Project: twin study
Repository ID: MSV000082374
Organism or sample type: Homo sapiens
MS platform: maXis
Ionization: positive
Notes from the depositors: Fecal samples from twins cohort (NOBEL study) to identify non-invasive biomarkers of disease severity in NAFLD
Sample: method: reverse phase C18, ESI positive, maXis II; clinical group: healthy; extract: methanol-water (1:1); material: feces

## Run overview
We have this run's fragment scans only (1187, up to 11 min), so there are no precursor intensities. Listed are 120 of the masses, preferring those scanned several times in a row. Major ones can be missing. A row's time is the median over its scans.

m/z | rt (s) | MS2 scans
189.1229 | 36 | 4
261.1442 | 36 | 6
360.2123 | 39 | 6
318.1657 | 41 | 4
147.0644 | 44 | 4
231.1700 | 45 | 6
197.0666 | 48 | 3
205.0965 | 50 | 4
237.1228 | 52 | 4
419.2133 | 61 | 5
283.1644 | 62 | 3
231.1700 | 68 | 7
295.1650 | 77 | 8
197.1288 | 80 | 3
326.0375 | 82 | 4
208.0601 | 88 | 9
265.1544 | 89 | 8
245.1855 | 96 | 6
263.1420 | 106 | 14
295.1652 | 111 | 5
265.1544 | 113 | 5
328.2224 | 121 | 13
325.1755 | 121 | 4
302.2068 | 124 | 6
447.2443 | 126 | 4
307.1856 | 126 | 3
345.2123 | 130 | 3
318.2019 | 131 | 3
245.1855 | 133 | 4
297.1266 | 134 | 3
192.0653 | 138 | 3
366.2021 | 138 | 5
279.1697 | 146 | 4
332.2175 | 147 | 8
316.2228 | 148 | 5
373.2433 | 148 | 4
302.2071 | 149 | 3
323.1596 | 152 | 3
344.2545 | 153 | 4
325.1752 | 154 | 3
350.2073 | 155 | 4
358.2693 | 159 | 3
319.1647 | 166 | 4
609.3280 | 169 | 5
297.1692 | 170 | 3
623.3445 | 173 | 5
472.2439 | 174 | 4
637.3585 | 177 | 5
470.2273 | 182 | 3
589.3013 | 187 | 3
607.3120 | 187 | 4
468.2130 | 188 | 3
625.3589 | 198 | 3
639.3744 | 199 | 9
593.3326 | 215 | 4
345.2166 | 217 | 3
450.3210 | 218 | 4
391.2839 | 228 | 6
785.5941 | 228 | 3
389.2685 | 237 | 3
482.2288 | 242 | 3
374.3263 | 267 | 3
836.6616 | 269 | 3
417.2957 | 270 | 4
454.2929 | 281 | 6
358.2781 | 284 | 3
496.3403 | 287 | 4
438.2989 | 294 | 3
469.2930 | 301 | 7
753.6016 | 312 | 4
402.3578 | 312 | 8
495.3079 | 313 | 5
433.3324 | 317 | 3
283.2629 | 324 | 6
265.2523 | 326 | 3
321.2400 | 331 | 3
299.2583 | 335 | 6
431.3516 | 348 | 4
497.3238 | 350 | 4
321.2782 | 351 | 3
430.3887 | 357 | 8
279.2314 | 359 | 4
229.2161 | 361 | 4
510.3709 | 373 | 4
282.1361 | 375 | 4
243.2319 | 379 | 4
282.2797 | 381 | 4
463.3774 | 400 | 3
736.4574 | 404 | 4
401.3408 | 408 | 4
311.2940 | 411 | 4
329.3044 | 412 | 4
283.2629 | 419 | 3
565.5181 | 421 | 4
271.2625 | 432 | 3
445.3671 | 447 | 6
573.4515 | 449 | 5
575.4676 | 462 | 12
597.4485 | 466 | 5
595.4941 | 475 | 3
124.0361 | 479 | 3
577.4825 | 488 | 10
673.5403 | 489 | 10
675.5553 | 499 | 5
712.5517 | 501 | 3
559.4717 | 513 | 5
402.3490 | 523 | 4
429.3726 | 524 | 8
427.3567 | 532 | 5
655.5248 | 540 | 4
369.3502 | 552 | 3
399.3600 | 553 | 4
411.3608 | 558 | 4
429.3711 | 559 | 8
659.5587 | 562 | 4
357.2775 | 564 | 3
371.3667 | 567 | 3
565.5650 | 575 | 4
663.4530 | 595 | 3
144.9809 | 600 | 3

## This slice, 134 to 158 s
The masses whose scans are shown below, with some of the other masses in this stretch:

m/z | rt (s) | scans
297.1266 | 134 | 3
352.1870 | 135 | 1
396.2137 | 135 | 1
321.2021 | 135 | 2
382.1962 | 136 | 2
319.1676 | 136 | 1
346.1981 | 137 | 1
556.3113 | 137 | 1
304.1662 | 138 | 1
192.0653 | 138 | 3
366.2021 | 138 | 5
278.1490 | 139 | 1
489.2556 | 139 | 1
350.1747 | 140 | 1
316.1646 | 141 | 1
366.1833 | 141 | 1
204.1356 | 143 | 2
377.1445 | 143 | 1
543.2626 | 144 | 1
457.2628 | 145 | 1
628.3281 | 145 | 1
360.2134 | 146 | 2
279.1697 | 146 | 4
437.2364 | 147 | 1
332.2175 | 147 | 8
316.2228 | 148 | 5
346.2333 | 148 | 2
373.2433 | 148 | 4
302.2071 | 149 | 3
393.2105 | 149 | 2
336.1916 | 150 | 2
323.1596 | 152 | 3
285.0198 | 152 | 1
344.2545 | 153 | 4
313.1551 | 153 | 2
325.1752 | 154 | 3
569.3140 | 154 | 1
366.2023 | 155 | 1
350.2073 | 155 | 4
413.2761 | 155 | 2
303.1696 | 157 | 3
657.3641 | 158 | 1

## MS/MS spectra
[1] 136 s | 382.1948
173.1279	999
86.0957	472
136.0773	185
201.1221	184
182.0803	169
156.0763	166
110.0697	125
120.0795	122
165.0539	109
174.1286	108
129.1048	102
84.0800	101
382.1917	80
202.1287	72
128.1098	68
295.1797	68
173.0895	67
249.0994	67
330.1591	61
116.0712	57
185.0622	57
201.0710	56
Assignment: Tentative composition C18H28N3O6+. A better scan would help confirm this.
Peak formulas, by exact mass: m/z 382.1917 C18H28N3O6+ (precursor); m/z 201.1221 C9H17N2O3+; m/z 182.0803 C9H12NO3+; m/z 173.1279 C8H17N2O2+; m/z 165.0539 C9H9O3+; m/z 156.0763 C6H10N3O2+; m/z 120.0795 C8H10N+; m/z 116.0712 C5H10NO2+; m/z 86.0957 C5H12N+; m/z 84.0800 C5H10N+
Ranked candidates for C18H27N3O6 [M+H]+: Ser-Leu-Tyr, CC(C)CC(NC(=O)C(N)CO)C(=O)NC(Cc1ccc(O)cc1)C(=O)O (0.15); Ser-Ile-Tyr, CCC(C)C(NC(=O)C(N)CO)C(=O)NC(Cc1ccc(O)cc1)C(=O)O (0.05); Tyr-Ser-Leu, CC(C)CC(NC(=O)C(CO)NC(=O)C(N)Cc1ccc(O)cc1)C(=O)O (0.05); none of these (0.75)

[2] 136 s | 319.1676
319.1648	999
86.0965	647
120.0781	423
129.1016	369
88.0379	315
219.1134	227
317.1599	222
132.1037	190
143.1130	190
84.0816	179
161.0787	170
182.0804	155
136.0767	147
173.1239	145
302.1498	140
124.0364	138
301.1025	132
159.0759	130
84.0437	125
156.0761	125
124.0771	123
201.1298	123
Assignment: Low-mass fragments fit 86.0965 C5H12N+, 84.0437 C4H6NO+.

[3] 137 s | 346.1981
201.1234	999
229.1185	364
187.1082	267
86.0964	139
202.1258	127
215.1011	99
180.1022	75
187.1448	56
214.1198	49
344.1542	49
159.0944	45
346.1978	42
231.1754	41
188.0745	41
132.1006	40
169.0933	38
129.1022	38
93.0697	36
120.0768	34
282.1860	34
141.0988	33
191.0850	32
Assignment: Tentative composition C15H28N3O6+.
Peak formulas, by exact mass: m/z 346.1978 C15H28N3O6+ (precursor); m/z 229.1185 C10H17N2O4+; m/z 215.1011 C9H15N2O4+; m/z 201.1234 C9H17N2O3+; m/z 187.1082 C8H15N2O3+; m/z 180.1022 C10H14NO2+; m/z 86.0964 C5H12N+
Ranked candidates for C15H27N3O6 [M+H]+: Leu-Asp-Val, CC(C)CC(N)C(=O)NC(CC(=O)O)C(=O)NC(C(=O)O)C(C)C (0.21); Asp-Leu-Val, CC(C)CC(NC(=O)C(N)CC(=O)O)C(=O)NC(C(=O)O)C(C)C (0.10); Asp-Ile-Val, CCC(C)C(NC(=O)C(N)CC(=O)O)C(=O)NC(C(=O)O)C(C)C (0.07); Ile-Asp-Val, CCC(C)C(N)C(=O)NC(CC(=O)O)C(=O)NC(C(=O)O)C(C)C (0.05); none of these (0.57)

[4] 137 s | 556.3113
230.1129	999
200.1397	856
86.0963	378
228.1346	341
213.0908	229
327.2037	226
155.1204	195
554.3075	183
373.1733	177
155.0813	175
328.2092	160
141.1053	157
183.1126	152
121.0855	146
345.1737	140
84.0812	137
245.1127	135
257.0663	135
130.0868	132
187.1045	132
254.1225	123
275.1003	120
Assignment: Low-mass fragments fit 130.0868 C6H12NO2+, 121.0855 C5H13O3+, 86.0963 C5H12N+, 84.0812 C5H10N+.

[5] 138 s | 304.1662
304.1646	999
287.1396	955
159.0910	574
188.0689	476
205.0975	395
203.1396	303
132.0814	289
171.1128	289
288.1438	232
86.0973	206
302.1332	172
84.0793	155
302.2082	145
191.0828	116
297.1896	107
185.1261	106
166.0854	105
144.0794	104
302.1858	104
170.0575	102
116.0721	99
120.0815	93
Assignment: C16H22N3O3+; most likely C16H21N3O3 as [M+H]+. No structure assigned. Likely class: Carboxylic acids and derivatives.
Peak formulas, by exact mass: m/z 304.1646 C16H22N3O3+ (precursor); m/z 287.1396 C16H19N2O3+; m/z 205.0975 C11H13N2O2+; m/z 188.0689 C11H10NO2+; m/z 171.1128 C8H15N2O2+; m/z 166.0854 C9H12NO2+; m/z 159.0910 C10H11N2+; m/z 144.0794 C10H10N+
Ranked candidates for C16H21N3O3 [M+H]+: tryptophylvaline, CC(C)C(NC(=O)C(N)Cc1c[nH]c2ccccc12)C(=O)O (0.11); Val-trp, CC(C)C(N)C(=O)NC(Cc1c[nH]c2ccccc12)C(=O)O (0.10); none of these (0.79)

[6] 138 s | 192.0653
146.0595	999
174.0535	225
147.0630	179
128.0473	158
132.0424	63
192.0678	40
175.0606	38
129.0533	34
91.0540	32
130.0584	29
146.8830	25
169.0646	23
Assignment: Likely (2-oxo-2,3-dihydro-1H-indol-3-yl)acetic acid, O=C(O)CC1C(O)=Nc2ccccc21 (C10H9NO3, [M+H]+). Likely class: Indoles and derivatives.
Peak formulas, by exact mass: m/z 174.0535 C10H8NO2+; m/z 146.0595 C9H8NO+
Ranked candidates for C10H9NO3 [M+H]+: (2-oxo-2,3-dihydro-1H-indol-3-yl)acetic acid, O=C(O)CC1C(O)=Nc2ccccc21 (0.77); 4-hydroxy-1,2-dihydroquinoline-2-carboxylic acid, O=C(O)C1C=C(O)c2ccccc2N1 (0.03); none of these (0.20)

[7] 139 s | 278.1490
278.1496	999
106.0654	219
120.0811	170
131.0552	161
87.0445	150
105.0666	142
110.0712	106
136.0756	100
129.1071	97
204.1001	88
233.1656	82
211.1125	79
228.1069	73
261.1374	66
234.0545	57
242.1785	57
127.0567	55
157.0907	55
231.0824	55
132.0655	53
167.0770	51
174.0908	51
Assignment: Low-mass fragments fit 136.0756 C8H10NO+, 132.0655 C5H10NO3+, 120.0811 C8H10N+, 106.0654 C7H8N+, 87.0445 C4H7O2+.

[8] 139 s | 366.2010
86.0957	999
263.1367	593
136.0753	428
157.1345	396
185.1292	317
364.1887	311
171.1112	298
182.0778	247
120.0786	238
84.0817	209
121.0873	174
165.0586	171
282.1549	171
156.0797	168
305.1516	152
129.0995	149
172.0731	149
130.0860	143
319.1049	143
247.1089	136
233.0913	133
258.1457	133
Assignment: Tentative composition C18H28N3O5+.
Peak formulas, by exact mass: m/z 282.1549 C14H22N2O4+•; m/z 263.1367 C14H19N2O3+; m/z 247.1089 C16H13N3+•; m/z 233.0913 C12H13N2O3+; m/z 171.1112 C8H15N2O2+; m/z 156.0797 C11H10N+; m/z 136.0753 C8H10NO+; m/z 130.0860 C6H12NO2+; m/z 121.0873 C8H11N+•; m/z 86.0957 C5H12N+
Ranked candidates for C18H27N3O5 [M+H]+: Leu-Ala-Tyr, CC(C)CC(N)C(=O)NC(C)C(=O)NC(Cc1ccc(O)cc1)C(=O)O (0.15); Ile-Ala-Tyr, CCC(C)C(N)C(=O)NC(C)C(=O)NC(Cc1ccc(O)cc1)C(=O)O (0.08); Ala-Leu-Tyr, CC(C)CC(NC(=O)C(C)N)C(=O)NC(Cc1ccc(O)cc1)C(=O)O (0.05); Ala-Ile-Tyr, CCC(C)C(NC(=O)C(C)N)C(=O)NC(Cc1ccc(O)cc1)C(=O)O (0.03); none of these (0.69)

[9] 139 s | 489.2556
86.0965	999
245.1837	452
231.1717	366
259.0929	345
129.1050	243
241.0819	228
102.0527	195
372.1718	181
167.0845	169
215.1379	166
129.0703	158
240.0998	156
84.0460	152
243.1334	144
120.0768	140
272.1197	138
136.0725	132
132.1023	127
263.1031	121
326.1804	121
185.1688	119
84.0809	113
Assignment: Low-mass fragments fit 132.1023 C6H14NO2+, 129.0703 C10H9+, 86.0965 C5H12N+, 84.0809 C5H10N+.

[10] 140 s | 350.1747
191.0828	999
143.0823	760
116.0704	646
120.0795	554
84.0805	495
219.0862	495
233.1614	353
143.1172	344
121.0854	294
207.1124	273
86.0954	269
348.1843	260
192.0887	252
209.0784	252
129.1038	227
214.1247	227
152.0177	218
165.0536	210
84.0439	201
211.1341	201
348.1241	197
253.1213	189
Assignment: Low-mass fragments fit 121.0854 C5H13O3+, 116.0704 C5H10NO2+, 86.0954 C5H12N+, 84.0805 C5H10N+, 84.0439 C4H6NO+.

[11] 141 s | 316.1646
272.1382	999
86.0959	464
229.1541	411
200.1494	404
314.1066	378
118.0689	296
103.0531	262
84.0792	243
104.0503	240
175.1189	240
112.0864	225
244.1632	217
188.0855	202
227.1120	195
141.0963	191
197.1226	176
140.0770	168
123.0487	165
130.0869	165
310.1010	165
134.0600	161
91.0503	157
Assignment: Candidate ion formulas, none certain: C17H22N3O3+ 0.13. Low-mass fragments fit 103.0531 C8H7+, 86.0959 C5H12N+.

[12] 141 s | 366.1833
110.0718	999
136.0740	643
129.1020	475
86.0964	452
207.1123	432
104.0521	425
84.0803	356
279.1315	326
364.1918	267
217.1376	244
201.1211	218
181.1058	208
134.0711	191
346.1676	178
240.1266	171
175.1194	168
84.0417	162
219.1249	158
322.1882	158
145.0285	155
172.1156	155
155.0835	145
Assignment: Low-mass fragments fit 86.0964 C5H12N+, 84.0803 C5H10N+.

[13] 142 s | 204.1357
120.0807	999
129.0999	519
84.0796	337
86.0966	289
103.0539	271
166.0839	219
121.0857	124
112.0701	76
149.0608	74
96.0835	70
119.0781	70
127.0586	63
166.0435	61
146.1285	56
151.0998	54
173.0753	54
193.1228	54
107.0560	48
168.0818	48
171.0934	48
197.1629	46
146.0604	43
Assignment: Low-mass fragments fit 146.1285 C6H16N3O+, 86.0966 C5H12N+, 84.0796 C5H10N+.

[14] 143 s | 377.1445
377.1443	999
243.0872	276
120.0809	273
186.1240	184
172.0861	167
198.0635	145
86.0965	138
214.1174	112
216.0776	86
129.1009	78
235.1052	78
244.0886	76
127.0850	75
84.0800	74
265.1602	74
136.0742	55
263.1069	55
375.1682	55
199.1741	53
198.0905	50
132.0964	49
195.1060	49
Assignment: [M+H]+ of C17H20N4O6; best candidate, uncertain: Riboflavin, Cc1cc2nc3c(=O)[nH]c(=O)nc-3n(CC(O)C(O)C(O)CO)c2cc1C. Likely class: Pteridines and derivatives.
Peak formulas, by exact mass: m/z 377.1443 C17H21N4O6+ (precursor); m/z 243.0872 C12H11N4O2+; m/z 216.0776 C13H12O3+•; m/z 214.1174 C9H16N3O3+; m/z 198.0905 C13H12NO+; m/z 198.0635 C8H10N2O4+•; m/z 186.1240 C8H16N3O2+; m/z 172.0861 C10H10N3+; m/z 129.1009 C6H13N2O+; m/z 120.0809 C8H10N+; m/z 86.0965 C5H12N+; m/z 84.0800 C5H10N+
Ranked candidates for C17H20N4O6 [M+H]+: Riboflavin, Cc1cc2nc3c(=O)[nH]c(=O)nc-3n(CC(O)C(O)C(O)CO)c2cc1C (0.58); Cc1ccc2c(nc3c(=O)[nH]c(=O)nc-3n2CC(O)C(O)C(O)CO)c1C (0.08); none of these (0.34)

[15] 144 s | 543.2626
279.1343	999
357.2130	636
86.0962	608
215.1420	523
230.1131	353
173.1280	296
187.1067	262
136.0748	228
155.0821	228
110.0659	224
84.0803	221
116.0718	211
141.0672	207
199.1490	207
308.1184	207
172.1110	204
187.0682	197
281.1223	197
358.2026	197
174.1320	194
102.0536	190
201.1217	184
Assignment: Low-mass fragments fit 172.1110 C12H14N+, 102.0536 C4H8NO2+, 86.0962 C5H12N+, 84.0803 C5H10N+.

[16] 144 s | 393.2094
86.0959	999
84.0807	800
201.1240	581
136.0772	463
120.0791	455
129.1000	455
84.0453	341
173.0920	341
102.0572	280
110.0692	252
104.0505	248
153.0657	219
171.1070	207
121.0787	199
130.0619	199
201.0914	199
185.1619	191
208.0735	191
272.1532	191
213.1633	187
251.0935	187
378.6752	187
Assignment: Low-mass fragments fit 86.0959 C5H12N+, 84.0807 C5H10N+.

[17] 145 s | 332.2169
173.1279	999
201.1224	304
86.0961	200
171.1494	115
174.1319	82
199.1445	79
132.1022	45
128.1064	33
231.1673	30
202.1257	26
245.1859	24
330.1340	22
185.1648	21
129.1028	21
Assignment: C15H30N3O5+; most likely C15H29N3O5 as [M+H]+. No structure assigned. Likely class: Carboxylic acids and derivatives.
Peak formulas, by exact mass: m/z 201.1224 C9H17N2O3+; m/z 199.1445 C10H19N2O2+; m/z 173.1279 C8H17N2O2+; m/z 171.1494 C9H19N2O+; m/z 132.1022 C6H14NO2+; m/z 86.0961 C5H12N+
Ranked candidates for C15H29N3O5 [M+H]+: Ser-Ile-Ile, CCC(C)C(NC(=O)C(NC(=O)C(N)CO)C(C)CC)C(=O)O (0.16); Ser-Ile-Leu, CCC(C)C(NC(=O)C(N)CO)C(=O)NC(CC(C)C)C(=O)O (0.10); Ser-Leu-Leu, CC(C)CC(NC(=O)C(CC(C)C)NC(=O)C(N)CO)C(=O)O (0.04); Ser-Leu-Ile, CCC(C)C(NC(=O)C(CC(C)C)NC(=O)C(N)CO)C(=O)O (0.04); none of these (0.66)

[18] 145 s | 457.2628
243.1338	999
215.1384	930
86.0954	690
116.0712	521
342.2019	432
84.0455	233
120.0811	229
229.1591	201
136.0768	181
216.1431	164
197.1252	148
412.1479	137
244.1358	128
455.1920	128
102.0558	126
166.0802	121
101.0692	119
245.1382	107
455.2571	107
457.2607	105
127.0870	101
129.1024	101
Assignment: C21H37N4O7+; most likely C21H36N4O7 as [M+H]+. No structure assigned. A better scan would help confirm this.
Peak formulas, by exact mass: m/z 342.2019 C16H28N3O5+; m/z 243.1338 C11H19N2O4+; m/z 229.1591 C16H21O+; m/z 215.1384 C10H19N2O3+; m/z 129.1024 C6H13N2O+; m/z 127.0870 C6H11N2O+; m/z 120.0811 C8H10N+; m/z 116.0712 C5H10NO2+; m/z 86.0954 C5H12N+
Ranked candidates for C21H36N4O7 [M+H]+: CC(C)CC(NC(=O)C(N)CCC(=O)O)C(=O)NC(C(=O)N1CCCC1C(=O)O)C(C)C (in silico) (0.05); CCC(C)C(NC(=O)C(N)CCC(=O)O)C(=O)NC(C(=O)N1CCCC1C(=O)O)C(C)C (in silico) (0.05); none of these (0.90)

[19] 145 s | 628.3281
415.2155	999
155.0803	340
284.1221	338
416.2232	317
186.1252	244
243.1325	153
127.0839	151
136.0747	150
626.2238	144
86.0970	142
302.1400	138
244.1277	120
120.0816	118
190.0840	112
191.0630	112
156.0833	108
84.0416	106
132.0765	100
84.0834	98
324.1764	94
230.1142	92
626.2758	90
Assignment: Low-mass fragments fit 86.0970 C5H12N+.

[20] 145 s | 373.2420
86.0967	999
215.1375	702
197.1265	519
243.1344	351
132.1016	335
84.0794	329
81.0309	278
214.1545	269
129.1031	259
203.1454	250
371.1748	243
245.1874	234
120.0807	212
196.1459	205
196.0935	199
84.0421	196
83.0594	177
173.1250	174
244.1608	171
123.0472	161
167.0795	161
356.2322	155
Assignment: Low-mass fragments fit 120.0807 C8H10N+, 86.0967 C5H12N+, 83.0594 C4H7N2+.

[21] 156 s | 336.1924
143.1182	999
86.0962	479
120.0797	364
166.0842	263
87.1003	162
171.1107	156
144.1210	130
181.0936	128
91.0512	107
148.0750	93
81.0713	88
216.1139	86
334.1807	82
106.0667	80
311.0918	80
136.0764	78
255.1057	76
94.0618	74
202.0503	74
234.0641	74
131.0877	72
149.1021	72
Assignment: Tentative composition C17H26N3O4+.
Peak formulas, by exact mass: m/z 148.0750 C9H10NO+; m/z 143.1182 C7H15N2O+; m/z 120.0797 C8H10N+; m/z 86.0962 C5H12N+
Ranked candidates for C17H25N3O4 [M+H]+: Gly-Leu-Phe, CC(C)CC(NC(=O)CN)C(=O)NC(Cc1ccccc1)C(=O)O (0.38); Leu-Gly-Phe, CC(C)CC(N)C(=O)NCC(=O)NC(Cc1ccccc1)C(=O)O (0.04); Gly-Ile-Phe, CCC(C)C(NC(=O)CN)C(=O)NC(Cc1ccccc1)C(=O)O (0.03); none of these (0.55)

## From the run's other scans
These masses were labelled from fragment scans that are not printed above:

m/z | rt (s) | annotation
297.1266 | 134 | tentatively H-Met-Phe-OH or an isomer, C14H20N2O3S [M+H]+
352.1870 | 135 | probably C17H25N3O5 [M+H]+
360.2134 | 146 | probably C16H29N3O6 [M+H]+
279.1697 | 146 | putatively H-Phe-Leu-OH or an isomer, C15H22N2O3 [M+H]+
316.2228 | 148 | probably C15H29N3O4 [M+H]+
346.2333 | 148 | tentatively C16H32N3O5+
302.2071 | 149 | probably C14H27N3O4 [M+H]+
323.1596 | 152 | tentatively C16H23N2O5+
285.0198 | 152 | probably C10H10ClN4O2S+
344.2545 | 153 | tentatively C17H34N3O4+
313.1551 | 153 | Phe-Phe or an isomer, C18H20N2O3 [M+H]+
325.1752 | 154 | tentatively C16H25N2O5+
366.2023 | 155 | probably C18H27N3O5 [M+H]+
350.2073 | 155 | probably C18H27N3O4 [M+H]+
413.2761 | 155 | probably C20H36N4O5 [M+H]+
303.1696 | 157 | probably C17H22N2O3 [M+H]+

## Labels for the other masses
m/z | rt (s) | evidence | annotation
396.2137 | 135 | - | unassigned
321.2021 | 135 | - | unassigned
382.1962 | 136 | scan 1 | tentatively C18H28N3O6+
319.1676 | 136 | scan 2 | unassigned
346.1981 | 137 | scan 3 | tentatively C15H28N3O6+
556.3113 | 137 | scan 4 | unassigned
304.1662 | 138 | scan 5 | probably C16H21N3O3 [M+H]+
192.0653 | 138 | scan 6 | likely (2-oxo-2,3-dihydro-1H-indol-3-yl)acetic acid, C10H9NO3 [M+H]+
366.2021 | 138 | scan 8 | tentatively C18H28N3O5+
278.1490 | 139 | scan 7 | unassigned
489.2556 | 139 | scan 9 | unassigned
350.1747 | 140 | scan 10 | unassigned
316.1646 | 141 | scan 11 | unassigned
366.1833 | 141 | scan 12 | unassigned
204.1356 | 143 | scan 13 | unassigned
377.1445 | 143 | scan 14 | tentatively Riboflavin, C17H20N4O6 [M+H]+
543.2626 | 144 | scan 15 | unassigned
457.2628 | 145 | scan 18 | probably C21H36N4O7 [M+H]+
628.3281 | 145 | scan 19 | unassigned
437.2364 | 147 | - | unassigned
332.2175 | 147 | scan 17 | probably C15H29N3O5 [M+H]+
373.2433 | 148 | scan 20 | unassigned
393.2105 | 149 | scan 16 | unassigned
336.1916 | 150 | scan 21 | tentatively C17H26N3O4+
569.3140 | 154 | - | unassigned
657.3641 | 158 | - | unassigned